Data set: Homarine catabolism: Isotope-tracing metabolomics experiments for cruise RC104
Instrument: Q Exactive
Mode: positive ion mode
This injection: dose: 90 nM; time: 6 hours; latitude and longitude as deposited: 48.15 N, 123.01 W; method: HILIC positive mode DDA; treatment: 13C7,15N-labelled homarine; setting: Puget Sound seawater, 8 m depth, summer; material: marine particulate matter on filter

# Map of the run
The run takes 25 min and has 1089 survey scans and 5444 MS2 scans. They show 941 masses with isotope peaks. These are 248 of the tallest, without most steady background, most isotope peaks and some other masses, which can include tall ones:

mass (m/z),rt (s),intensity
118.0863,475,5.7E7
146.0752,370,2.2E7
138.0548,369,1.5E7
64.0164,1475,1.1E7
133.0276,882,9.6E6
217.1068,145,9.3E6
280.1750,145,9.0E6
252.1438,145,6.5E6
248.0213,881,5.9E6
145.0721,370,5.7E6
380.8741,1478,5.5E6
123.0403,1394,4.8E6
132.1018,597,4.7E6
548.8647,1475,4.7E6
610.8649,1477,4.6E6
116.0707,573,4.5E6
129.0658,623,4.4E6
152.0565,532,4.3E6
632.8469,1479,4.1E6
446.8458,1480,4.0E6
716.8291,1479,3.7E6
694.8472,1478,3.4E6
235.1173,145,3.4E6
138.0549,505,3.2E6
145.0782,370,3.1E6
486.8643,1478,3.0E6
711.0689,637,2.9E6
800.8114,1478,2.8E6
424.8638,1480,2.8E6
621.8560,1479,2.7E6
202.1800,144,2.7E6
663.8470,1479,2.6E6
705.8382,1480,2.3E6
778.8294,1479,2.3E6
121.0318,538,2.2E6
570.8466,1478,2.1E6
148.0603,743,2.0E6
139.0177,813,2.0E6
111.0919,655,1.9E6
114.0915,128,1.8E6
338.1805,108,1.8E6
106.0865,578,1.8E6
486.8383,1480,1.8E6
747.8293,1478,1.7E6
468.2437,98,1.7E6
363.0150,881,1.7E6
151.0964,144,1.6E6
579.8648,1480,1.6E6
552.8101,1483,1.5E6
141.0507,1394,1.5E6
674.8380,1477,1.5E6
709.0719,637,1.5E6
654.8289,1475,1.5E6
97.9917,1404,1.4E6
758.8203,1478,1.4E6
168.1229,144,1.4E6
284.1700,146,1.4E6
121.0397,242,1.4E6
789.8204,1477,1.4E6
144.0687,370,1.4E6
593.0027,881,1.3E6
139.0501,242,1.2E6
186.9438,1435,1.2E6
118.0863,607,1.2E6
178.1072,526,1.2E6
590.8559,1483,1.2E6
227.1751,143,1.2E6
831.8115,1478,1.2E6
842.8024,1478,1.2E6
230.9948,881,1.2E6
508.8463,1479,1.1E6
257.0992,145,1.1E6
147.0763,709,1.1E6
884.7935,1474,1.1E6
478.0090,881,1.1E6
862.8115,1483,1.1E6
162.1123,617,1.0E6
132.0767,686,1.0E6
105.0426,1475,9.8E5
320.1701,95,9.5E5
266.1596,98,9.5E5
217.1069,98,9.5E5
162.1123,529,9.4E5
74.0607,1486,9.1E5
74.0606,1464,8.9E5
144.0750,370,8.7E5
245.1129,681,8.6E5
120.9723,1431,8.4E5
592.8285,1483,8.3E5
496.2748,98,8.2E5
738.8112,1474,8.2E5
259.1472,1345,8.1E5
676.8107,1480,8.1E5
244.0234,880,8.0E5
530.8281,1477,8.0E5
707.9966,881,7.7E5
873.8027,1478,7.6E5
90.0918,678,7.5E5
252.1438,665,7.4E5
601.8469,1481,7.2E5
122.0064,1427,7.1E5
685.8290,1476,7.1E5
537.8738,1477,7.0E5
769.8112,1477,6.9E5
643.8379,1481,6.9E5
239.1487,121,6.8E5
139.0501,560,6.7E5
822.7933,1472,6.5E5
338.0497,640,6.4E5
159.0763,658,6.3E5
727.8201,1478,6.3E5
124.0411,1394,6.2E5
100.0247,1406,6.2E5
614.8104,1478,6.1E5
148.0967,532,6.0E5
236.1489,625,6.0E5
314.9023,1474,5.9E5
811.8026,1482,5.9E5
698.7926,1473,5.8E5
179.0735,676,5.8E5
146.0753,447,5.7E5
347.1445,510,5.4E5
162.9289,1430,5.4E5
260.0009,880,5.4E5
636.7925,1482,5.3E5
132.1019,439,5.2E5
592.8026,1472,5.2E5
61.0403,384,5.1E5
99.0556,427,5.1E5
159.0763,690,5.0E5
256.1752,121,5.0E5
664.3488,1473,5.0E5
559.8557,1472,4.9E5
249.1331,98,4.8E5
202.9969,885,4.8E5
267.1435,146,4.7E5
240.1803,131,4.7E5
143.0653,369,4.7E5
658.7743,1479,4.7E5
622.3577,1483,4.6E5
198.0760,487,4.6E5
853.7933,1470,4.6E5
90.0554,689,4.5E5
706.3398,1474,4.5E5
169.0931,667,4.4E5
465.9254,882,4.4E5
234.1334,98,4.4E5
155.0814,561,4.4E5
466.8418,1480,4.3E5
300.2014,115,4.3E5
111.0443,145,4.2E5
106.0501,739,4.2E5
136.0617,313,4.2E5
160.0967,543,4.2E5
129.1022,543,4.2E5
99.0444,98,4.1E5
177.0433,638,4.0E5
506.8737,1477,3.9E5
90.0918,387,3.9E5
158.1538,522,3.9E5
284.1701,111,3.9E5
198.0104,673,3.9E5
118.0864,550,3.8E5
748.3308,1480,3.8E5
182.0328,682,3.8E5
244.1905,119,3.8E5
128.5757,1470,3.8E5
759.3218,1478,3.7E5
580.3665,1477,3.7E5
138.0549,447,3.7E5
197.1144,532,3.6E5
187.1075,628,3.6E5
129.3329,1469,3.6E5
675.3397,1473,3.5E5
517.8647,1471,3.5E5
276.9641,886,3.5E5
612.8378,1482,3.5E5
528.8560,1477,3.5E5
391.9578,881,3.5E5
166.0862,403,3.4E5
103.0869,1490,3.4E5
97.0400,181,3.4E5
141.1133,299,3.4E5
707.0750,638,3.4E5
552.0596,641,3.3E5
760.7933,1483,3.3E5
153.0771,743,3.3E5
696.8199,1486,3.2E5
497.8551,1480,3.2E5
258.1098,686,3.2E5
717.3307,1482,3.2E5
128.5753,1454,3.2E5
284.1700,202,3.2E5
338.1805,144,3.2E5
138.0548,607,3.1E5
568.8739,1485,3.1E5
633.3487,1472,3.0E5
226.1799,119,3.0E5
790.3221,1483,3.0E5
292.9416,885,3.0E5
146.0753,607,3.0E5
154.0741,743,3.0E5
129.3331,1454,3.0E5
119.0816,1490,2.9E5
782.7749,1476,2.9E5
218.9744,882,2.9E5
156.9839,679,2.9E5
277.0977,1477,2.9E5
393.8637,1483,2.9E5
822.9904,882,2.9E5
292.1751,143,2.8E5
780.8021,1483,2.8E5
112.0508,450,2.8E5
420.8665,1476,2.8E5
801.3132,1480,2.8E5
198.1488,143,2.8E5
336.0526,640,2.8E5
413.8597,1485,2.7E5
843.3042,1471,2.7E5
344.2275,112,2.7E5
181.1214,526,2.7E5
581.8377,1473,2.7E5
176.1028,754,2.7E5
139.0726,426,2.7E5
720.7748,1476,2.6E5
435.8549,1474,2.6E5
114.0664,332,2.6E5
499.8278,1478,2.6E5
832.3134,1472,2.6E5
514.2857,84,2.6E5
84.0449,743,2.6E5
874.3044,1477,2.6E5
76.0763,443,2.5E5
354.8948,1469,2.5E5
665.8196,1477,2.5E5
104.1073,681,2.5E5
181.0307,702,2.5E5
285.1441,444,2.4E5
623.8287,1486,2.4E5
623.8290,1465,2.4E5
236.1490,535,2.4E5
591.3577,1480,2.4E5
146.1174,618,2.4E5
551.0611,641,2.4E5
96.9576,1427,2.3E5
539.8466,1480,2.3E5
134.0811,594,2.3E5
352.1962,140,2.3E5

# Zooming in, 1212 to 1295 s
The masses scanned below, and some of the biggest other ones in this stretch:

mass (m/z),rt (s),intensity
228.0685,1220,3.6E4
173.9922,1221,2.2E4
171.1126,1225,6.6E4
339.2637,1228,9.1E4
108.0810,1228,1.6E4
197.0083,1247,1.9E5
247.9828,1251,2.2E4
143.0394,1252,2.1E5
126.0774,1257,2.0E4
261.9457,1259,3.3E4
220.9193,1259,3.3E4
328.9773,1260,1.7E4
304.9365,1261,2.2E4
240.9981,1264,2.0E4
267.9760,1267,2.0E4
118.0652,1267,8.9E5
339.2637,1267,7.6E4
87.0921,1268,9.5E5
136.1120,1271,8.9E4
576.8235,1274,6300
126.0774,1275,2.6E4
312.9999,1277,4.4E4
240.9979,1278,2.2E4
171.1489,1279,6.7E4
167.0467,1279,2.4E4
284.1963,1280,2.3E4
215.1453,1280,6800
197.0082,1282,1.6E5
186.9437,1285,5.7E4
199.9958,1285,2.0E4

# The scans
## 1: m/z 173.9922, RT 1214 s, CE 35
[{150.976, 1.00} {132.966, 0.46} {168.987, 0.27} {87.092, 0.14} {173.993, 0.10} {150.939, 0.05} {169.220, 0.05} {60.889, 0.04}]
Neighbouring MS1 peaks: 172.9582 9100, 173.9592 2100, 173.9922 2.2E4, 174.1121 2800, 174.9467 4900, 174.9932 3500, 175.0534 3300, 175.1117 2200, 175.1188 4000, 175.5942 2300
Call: Reads as inorganic or metal-containing ion. (p = 0.80)

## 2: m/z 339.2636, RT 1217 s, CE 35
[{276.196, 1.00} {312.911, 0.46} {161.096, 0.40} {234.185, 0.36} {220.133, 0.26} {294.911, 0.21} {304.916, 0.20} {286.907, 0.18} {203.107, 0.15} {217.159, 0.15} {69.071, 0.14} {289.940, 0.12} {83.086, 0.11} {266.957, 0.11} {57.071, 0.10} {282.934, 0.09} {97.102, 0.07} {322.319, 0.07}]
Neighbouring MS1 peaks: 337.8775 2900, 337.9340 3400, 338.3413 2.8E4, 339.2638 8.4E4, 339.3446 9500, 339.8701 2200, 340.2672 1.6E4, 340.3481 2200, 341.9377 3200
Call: Small ions: 97.102 C7H13+, 83.086 C6H11+.

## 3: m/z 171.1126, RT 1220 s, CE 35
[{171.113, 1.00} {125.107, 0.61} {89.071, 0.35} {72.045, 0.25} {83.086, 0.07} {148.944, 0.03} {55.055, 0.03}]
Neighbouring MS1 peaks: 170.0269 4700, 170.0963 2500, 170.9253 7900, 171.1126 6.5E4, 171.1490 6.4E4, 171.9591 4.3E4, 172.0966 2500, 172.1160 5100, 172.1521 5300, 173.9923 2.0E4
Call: Likely formula C8H14N2O2 ([M+H]+, ion C8H15N2O2+). (p = 0.83) Likely class: Carboxylic acids and derivatives. The spectrum may be mixed.
Peak assignments: m/z 171.113 C8H15N2O2+ (precursor) | m/z 125.107 C7H13N2+ | m/z 89.071 C3H9N2O+ | m/z 83.086 C6H11+ | m/z 72.045 C3H6NO+ | m/z 55.055 C4H7+

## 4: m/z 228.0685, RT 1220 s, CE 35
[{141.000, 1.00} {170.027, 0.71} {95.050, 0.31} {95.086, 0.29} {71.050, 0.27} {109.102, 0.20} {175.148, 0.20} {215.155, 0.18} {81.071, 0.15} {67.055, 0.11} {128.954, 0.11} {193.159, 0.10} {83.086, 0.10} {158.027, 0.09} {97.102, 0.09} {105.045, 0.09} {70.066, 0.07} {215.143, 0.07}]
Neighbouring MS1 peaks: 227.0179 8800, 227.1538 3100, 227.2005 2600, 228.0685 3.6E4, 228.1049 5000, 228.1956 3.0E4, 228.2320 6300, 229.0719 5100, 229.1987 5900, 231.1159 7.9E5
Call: Likely formula C10H13NO3S ([M+H]+, ion C10H14NO3S+). (p = 0.92). Likely class: Benzene and substituted derivatives.
Ranked candidates for C10H13NO3S [M+H]+: 16% N-(3-oxobutyl)benzenesulfonamide, CC(=O)CCNS(=O)(=O)c1ccccc1 | 84% something else
Peak assignments: m/z 170.027 C7H8NO2S+ | m/z 158.027 C6H8NO2S+ | m/z 141.000 C6H5O2S+ | m/z 109.102 C8H13+ | m/z 97.102 C7H13+ | m/z 95.086 C7H11+ | m/z 95.050 C6H7O+ | m/z 83.086 C6H11+ | m/z 81.071 C6H9+ | m/z 71.050 C4H7O+ | m/z 70.066 C4H8N+ | m/z 67.055 C5H7+

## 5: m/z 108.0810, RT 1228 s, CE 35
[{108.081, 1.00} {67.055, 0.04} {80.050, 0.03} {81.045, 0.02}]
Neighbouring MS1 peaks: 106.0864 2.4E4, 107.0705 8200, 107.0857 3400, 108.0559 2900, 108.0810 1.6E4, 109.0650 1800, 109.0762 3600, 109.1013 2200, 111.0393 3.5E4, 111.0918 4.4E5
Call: Composition C7H10N+; not identified further. (p = 0.92).
Peak assignments: m/z 108.081 C7H10N+ (precursor) | m/z 80.050 C5H6N+ | m/z 67.055 C5H7+

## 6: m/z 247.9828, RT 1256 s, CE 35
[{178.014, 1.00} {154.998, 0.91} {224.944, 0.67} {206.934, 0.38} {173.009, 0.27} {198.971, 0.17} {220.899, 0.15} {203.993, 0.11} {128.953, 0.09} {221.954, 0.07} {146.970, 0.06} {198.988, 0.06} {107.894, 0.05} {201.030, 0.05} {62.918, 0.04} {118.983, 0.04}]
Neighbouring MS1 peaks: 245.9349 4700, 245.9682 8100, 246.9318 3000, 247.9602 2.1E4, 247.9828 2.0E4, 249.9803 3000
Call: Small ions: 173.009 C6H5O6+. The spectrum may be mixed.

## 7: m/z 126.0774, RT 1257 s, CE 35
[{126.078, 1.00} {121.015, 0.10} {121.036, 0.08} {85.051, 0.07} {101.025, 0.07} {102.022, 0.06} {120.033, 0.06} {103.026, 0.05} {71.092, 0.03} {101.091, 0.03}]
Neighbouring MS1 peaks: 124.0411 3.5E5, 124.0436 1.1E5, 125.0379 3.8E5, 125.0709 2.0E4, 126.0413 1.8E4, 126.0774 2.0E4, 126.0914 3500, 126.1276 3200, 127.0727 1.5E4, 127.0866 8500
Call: Composition C4H8N5+; not identified further. The spectrum may be mixed.

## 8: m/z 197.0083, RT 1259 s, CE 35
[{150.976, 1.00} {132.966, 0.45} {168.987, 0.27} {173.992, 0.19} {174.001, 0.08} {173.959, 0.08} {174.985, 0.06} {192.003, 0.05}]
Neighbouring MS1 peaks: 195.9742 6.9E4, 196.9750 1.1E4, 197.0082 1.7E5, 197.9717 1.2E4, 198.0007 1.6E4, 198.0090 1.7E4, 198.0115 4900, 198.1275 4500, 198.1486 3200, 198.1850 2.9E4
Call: Reads as inorganic or metal-containing ion. (p = 0.80)

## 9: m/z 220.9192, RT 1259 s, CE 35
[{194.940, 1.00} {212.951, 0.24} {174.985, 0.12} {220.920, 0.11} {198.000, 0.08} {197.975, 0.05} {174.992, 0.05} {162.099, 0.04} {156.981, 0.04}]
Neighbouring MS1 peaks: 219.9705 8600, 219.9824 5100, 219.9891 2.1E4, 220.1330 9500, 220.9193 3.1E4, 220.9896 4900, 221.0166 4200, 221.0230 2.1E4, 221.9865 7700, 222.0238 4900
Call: Reads as inorganic or metal-containing ion. (p = 0.80) The spectrum may be mixed.

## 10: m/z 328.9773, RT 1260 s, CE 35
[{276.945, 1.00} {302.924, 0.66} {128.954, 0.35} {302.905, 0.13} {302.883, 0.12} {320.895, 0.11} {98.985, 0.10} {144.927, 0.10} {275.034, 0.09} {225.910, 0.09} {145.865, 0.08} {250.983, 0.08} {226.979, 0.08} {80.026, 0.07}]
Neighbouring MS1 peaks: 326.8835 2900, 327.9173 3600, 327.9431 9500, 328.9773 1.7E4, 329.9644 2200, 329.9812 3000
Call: Reads as inorganic or metal-containing ion. (p = 0.80)

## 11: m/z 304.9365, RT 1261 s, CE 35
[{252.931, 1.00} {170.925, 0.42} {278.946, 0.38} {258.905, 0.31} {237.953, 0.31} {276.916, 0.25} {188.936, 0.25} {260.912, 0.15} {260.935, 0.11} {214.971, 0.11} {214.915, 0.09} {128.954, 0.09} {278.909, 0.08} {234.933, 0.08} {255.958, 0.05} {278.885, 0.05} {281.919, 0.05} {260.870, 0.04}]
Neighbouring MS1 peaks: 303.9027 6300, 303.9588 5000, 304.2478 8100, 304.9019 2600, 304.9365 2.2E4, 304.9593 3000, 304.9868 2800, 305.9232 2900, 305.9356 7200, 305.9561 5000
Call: Reads as inorganic or metal-containing ion. (p = 0.80)

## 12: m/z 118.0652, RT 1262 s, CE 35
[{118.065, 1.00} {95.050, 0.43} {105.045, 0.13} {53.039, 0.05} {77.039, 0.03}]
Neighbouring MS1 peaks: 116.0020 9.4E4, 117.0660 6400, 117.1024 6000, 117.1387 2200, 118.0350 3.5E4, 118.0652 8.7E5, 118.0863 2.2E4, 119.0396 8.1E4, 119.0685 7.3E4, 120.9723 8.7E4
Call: Ion formula probably C8H8N+.

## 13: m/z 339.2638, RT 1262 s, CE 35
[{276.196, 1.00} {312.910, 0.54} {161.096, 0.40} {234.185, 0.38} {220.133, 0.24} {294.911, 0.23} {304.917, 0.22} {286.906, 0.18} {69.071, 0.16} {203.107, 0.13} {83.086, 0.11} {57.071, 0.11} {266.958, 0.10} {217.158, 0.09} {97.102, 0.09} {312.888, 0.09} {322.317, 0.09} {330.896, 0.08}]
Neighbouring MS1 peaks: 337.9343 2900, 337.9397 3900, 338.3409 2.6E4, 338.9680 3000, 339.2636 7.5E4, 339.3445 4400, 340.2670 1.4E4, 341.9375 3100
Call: Small ions: 97.102 C7H13+, 83.086 C6H11+.

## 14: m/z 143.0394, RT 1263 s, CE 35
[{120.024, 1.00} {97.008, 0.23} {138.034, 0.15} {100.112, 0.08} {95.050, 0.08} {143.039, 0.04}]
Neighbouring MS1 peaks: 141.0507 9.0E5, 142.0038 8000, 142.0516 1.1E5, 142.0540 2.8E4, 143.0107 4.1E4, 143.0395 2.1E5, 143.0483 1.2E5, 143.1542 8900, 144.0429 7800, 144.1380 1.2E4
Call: Small ions: 95.050 C6H7O+.

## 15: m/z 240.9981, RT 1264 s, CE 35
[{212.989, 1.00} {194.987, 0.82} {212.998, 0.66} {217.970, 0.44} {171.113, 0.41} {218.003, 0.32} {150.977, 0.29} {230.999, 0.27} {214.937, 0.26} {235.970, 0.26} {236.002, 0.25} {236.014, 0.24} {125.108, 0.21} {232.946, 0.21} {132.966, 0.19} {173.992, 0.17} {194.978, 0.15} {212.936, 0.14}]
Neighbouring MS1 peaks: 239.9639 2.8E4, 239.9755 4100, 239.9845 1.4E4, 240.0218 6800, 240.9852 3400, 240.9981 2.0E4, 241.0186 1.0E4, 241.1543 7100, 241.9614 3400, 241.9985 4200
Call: No annotation. The spectrum may be mixed.

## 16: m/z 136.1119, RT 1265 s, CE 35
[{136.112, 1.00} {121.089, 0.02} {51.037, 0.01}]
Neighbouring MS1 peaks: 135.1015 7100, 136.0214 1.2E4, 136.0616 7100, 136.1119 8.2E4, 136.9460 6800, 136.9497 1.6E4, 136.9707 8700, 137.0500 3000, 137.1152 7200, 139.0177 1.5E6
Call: Composition C9H14N+; not identified further. A better scan would help confirm this. (p = 0.98).
Peak assignments: m/z 136.112 C9H14N+ (precursor) | m/z 121.089 C8H11N+•

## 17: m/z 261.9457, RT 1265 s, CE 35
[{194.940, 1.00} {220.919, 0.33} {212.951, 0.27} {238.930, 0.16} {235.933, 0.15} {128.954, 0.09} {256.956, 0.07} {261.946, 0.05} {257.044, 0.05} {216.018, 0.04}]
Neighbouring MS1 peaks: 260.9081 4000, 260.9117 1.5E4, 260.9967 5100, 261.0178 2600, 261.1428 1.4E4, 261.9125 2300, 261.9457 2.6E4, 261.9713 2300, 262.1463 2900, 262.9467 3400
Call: Reads as inorganic or metal-containing ion. (p = 0.80)

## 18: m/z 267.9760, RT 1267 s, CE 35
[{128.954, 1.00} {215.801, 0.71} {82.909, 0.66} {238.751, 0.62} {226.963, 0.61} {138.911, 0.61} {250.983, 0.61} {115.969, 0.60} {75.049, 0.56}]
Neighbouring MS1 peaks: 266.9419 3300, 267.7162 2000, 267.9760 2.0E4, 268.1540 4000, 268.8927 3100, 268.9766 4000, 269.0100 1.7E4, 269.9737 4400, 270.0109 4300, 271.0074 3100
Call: Reads as inorganic or metal-containing ion. (p = 0.65)

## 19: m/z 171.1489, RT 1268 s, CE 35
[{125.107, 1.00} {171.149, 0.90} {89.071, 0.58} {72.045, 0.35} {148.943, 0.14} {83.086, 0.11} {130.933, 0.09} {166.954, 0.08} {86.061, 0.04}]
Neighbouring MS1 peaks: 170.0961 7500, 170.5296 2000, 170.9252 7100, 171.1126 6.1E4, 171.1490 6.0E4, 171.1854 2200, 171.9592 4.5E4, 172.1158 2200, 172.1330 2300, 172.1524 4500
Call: Likely formula C9H18N2O ([M+H]+, ion C9H19N2O+). A better scan would help confirm this. (p = 0.90) The spectrum may be mixed.
Ranked candidates for C9H18N2O [M+H]+: 14% 3-Cyclohexyl-1,1-dimethylurea, CN(C)C(=O)NC1CCCCC1 | 86% something else
Peak assignments: m/z 171.149 C9H19N2O+ (precursor) | m/z 125.107 C7H13N2+ | m/z 89.071 C3H9N2O+ | m/z 86.061 C4H8NO+ | m/z 83.086 C6H11+ | m/z 72.045 C3H6NO+

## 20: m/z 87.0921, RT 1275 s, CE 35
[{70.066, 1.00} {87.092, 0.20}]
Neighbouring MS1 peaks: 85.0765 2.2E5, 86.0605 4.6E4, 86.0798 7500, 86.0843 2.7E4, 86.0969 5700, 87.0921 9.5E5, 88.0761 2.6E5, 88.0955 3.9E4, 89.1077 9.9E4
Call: Likely formula C4H10N2 ([M+H]+, ion C4H11N2+). (p = 0.87).
Peak assignments: m/z 87.092 C4H11N2+ (precursor) | m/z 70.066 C4H8N+

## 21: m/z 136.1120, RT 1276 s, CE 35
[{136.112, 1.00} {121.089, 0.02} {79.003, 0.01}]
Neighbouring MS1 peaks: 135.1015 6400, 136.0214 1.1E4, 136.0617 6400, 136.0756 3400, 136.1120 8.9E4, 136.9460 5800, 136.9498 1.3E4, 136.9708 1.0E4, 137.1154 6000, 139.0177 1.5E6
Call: Composition C9H14N+; not identified further. A better scan would help confirm this. (p = 0.98).
Peak assignments: m/z 136.112 C9H14N+ (precursor) | m/z 121.089 C8H11N+•

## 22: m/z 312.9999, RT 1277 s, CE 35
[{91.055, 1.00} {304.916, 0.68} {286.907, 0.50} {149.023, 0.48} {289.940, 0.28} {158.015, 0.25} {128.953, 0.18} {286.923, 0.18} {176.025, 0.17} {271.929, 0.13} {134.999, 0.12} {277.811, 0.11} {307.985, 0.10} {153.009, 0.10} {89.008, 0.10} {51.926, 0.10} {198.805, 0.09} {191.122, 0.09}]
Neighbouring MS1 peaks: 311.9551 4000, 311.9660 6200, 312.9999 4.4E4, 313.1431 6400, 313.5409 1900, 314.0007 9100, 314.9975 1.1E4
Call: Small ions: 149.023 C8H5O3+, 91.055 C7H7+.

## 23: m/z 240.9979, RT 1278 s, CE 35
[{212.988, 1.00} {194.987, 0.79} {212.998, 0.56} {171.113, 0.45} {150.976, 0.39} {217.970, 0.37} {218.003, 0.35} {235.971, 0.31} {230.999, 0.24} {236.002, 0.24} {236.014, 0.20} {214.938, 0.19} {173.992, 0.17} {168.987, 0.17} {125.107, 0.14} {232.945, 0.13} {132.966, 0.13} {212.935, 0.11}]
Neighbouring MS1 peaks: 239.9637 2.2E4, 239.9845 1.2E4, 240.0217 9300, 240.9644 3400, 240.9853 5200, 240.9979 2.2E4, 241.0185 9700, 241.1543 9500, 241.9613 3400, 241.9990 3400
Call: No annotation. The spectrum may be mixed.

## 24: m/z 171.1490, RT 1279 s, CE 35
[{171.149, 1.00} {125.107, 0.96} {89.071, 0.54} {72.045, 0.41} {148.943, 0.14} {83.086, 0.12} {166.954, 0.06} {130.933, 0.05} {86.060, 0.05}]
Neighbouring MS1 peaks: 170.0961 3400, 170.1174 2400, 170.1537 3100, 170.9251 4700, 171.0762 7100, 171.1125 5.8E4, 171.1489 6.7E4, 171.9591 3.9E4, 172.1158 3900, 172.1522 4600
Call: Likely formula C9H18N2O ([M+H]+, ion C9H19N2O+). A better scan would help confirm this. (p = 0.90) The spectrum may be mixed.
Ranked candidates for C9H18N2O [M+H]+: 14% 3-Cyclohexyl-1,1-dimethylurea, CN(C)C(=O)NC1CCCCC1 | 86% something else
Peak assignments: m/z 171.149 C9H19N2O+ (precursor) | m/z 125.107 C7H13N2+ | m/z 89.071 C3H9N2O+ | m/z 86.060 C4H8NO+ | m/z 83.086 C6H11+ | m/z 72.045 C3H6NO+

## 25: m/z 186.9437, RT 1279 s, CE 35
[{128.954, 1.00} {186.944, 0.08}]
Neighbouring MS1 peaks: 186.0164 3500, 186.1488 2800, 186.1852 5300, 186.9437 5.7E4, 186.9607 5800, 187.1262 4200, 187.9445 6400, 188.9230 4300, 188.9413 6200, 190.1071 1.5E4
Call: Reads as inorganic or metal-containing ion. (p = 0.80)

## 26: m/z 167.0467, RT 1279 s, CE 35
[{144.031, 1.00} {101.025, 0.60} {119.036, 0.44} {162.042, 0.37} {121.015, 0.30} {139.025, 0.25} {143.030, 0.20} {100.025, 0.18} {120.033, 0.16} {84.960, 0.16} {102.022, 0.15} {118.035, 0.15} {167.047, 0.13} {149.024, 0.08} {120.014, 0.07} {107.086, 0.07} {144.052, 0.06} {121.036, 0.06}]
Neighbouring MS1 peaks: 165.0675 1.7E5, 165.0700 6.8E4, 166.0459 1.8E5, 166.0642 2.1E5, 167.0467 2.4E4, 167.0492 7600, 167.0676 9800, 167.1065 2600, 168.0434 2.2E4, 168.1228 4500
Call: No confident match or formula.

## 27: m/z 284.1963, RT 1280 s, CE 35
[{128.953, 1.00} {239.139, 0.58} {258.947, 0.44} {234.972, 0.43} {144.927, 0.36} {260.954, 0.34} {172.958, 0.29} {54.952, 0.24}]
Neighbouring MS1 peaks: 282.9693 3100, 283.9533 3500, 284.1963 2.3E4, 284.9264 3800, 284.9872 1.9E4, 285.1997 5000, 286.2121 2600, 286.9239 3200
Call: Reads as inorganic or metal-containing ion. A better scan would help confirm this. (p = 0.78)

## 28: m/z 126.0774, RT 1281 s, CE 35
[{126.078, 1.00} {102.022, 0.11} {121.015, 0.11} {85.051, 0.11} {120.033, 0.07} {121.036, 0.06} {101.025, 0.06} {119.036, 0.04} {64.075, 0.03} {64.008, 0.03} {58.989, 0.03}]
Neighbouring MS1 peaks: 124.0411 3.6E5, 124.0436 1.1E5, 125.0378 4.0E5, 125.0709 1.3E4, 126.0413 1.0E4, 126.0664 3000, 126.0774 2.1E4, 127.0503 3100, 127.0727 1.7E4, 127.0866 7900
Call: Composition C4H8N5+; not identified further.

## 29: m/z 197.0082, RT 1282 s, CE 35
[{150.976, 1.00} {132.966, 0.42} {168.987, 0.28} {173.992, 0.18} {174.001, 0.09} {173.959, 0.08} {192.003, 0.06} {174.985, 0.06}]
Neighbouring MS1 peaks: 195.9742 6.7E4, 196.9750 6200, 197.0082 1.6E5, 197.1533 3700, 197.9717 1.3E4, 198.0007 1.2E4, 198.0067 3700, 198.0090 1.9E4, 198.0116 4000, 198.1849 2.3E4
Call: Reads as inorganic or metal-containing ion. (p = 0.80)

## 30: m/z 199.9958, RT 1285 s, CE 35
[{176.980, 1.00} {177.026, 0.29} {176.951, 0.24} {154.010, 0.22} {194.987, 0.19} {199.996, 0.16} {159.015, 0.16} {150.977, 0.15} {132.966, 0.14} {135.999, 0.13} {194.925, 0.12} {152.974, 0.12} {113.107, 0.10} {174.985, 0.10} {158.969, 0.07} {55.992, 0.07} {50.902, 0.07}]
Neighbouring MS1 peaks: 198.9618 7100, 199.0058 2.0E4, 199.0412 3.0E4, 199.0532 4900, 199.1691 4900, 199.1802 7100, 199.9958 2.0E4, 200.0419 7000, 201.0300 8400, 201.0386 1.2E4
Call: Reads as inorganic or metal-containing ion. (p = 0.80)

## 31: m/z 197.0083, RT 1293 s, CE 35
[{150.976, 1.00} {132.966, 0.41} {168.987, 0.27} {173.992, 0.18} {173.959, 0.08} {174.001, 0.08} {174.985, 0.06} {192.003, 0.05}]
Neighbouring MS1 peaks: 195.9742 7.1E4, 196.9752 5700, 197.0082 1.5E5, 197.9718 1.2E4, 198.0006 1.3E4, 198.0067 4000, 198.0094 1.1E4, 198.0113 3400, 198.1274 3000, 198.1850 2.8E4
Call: Reads as inorganic or metal-containing ion. (p = 0.80)

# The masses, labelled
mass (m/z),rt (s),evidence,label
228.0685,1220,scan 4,probably C10H13NO3S [M+H]+
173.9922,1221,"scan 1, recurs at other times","probably an inorganic or metal-containing ion (perhaps background, or a peak's tail)"
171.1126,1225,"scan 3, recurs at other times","probably C8H14N2O2 [M+H]+ (the spectrum may be mixed) (perhaps background, or a peak's tail)"
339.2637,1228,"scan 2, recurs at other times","unassigned (perhaps background, or a peak's tail)"
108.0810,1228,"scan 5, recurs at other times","C7H10N+ (perhaps background, or a peak's tail)"
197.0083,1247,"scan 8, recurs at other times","probably an inorganic or metal-containing ion (perhaps background, or a peak's tail)"
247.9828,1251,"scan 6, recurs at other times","unassigned (perhaps background, or a peak's tail)"
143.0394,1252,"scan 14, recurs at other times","unassigned (perhaps background, or a peak's tail)"
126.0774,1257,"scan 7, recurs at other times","probably C4H8N5+ (the spectrum may be mixed) (perhaps background, or a peak's tail)"
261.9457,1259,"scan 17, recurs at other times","probably an inorganic or metal-containing ion (perhaps background, or a peak's tail)"
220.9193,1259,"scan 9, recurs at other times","probably an inorganic or metal-containing ion (perhaps background, or a peak's tail)"
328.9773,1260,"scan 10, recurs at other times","probably an inorganic or metal-containing ion (perhaps background, or a peak's tail)"
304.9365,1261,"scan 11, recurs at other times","probably an inorganic or metal-containing ion (perhaps background, or a peak's tail)"
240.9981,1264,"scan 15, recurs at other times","unassigned (perhaps background, or a peak's tail)"
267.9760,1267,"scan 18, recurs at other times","probably an inorganic or metal-containing ion (perhaps background, or a peak's tail)"
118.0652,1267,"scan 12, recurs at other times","tentatively C8H8N+ (perhaps background, or a peak's tail)"
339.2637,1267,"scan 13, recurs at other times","unassigned (perhaps background, or a peak's tail)"
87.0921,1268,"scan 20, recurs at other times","probably C4H10N2 [M+H]+ (perhaps background, or a peak's tail)"
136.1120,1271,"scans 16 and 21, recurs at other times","probably C9H14N+ (perhaps background, or a peak's tail)"
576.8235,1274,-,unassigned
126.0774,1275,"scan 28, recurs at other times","probably C4H8N5+ (perhaps background, or a peak's tail)"
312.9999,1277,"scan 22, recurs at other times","unassigned (perhaps background, or a peak's tail)"
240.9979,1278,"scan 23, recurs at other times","unassigned (perhaps background, or a peak's tail)"
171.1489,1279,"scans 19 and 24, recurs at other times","probably C9H18N2O [M+H]+ (the spectrum may be mixed) (perhaps background, or a peak's tail)"
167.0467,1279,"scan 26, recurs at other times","unassigned (perhaps background, or a peak's tail)"
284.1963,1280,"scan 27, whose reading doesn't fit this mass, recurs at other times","unassigned (perhaps background, or a peak's tail)"
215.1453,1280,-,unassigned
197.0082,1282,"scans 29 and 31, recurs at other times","probably an inorganic or metal-containing ion (perhaps background, or a peak's tail)"
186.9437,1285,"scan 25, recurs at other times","probably an inorganic or metal-containing ion (perhaps background, or a peak's tail)"
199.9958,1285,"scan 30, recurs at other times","probably an inorganic or metal-containing ion (perhaps background, or a peak's tail)"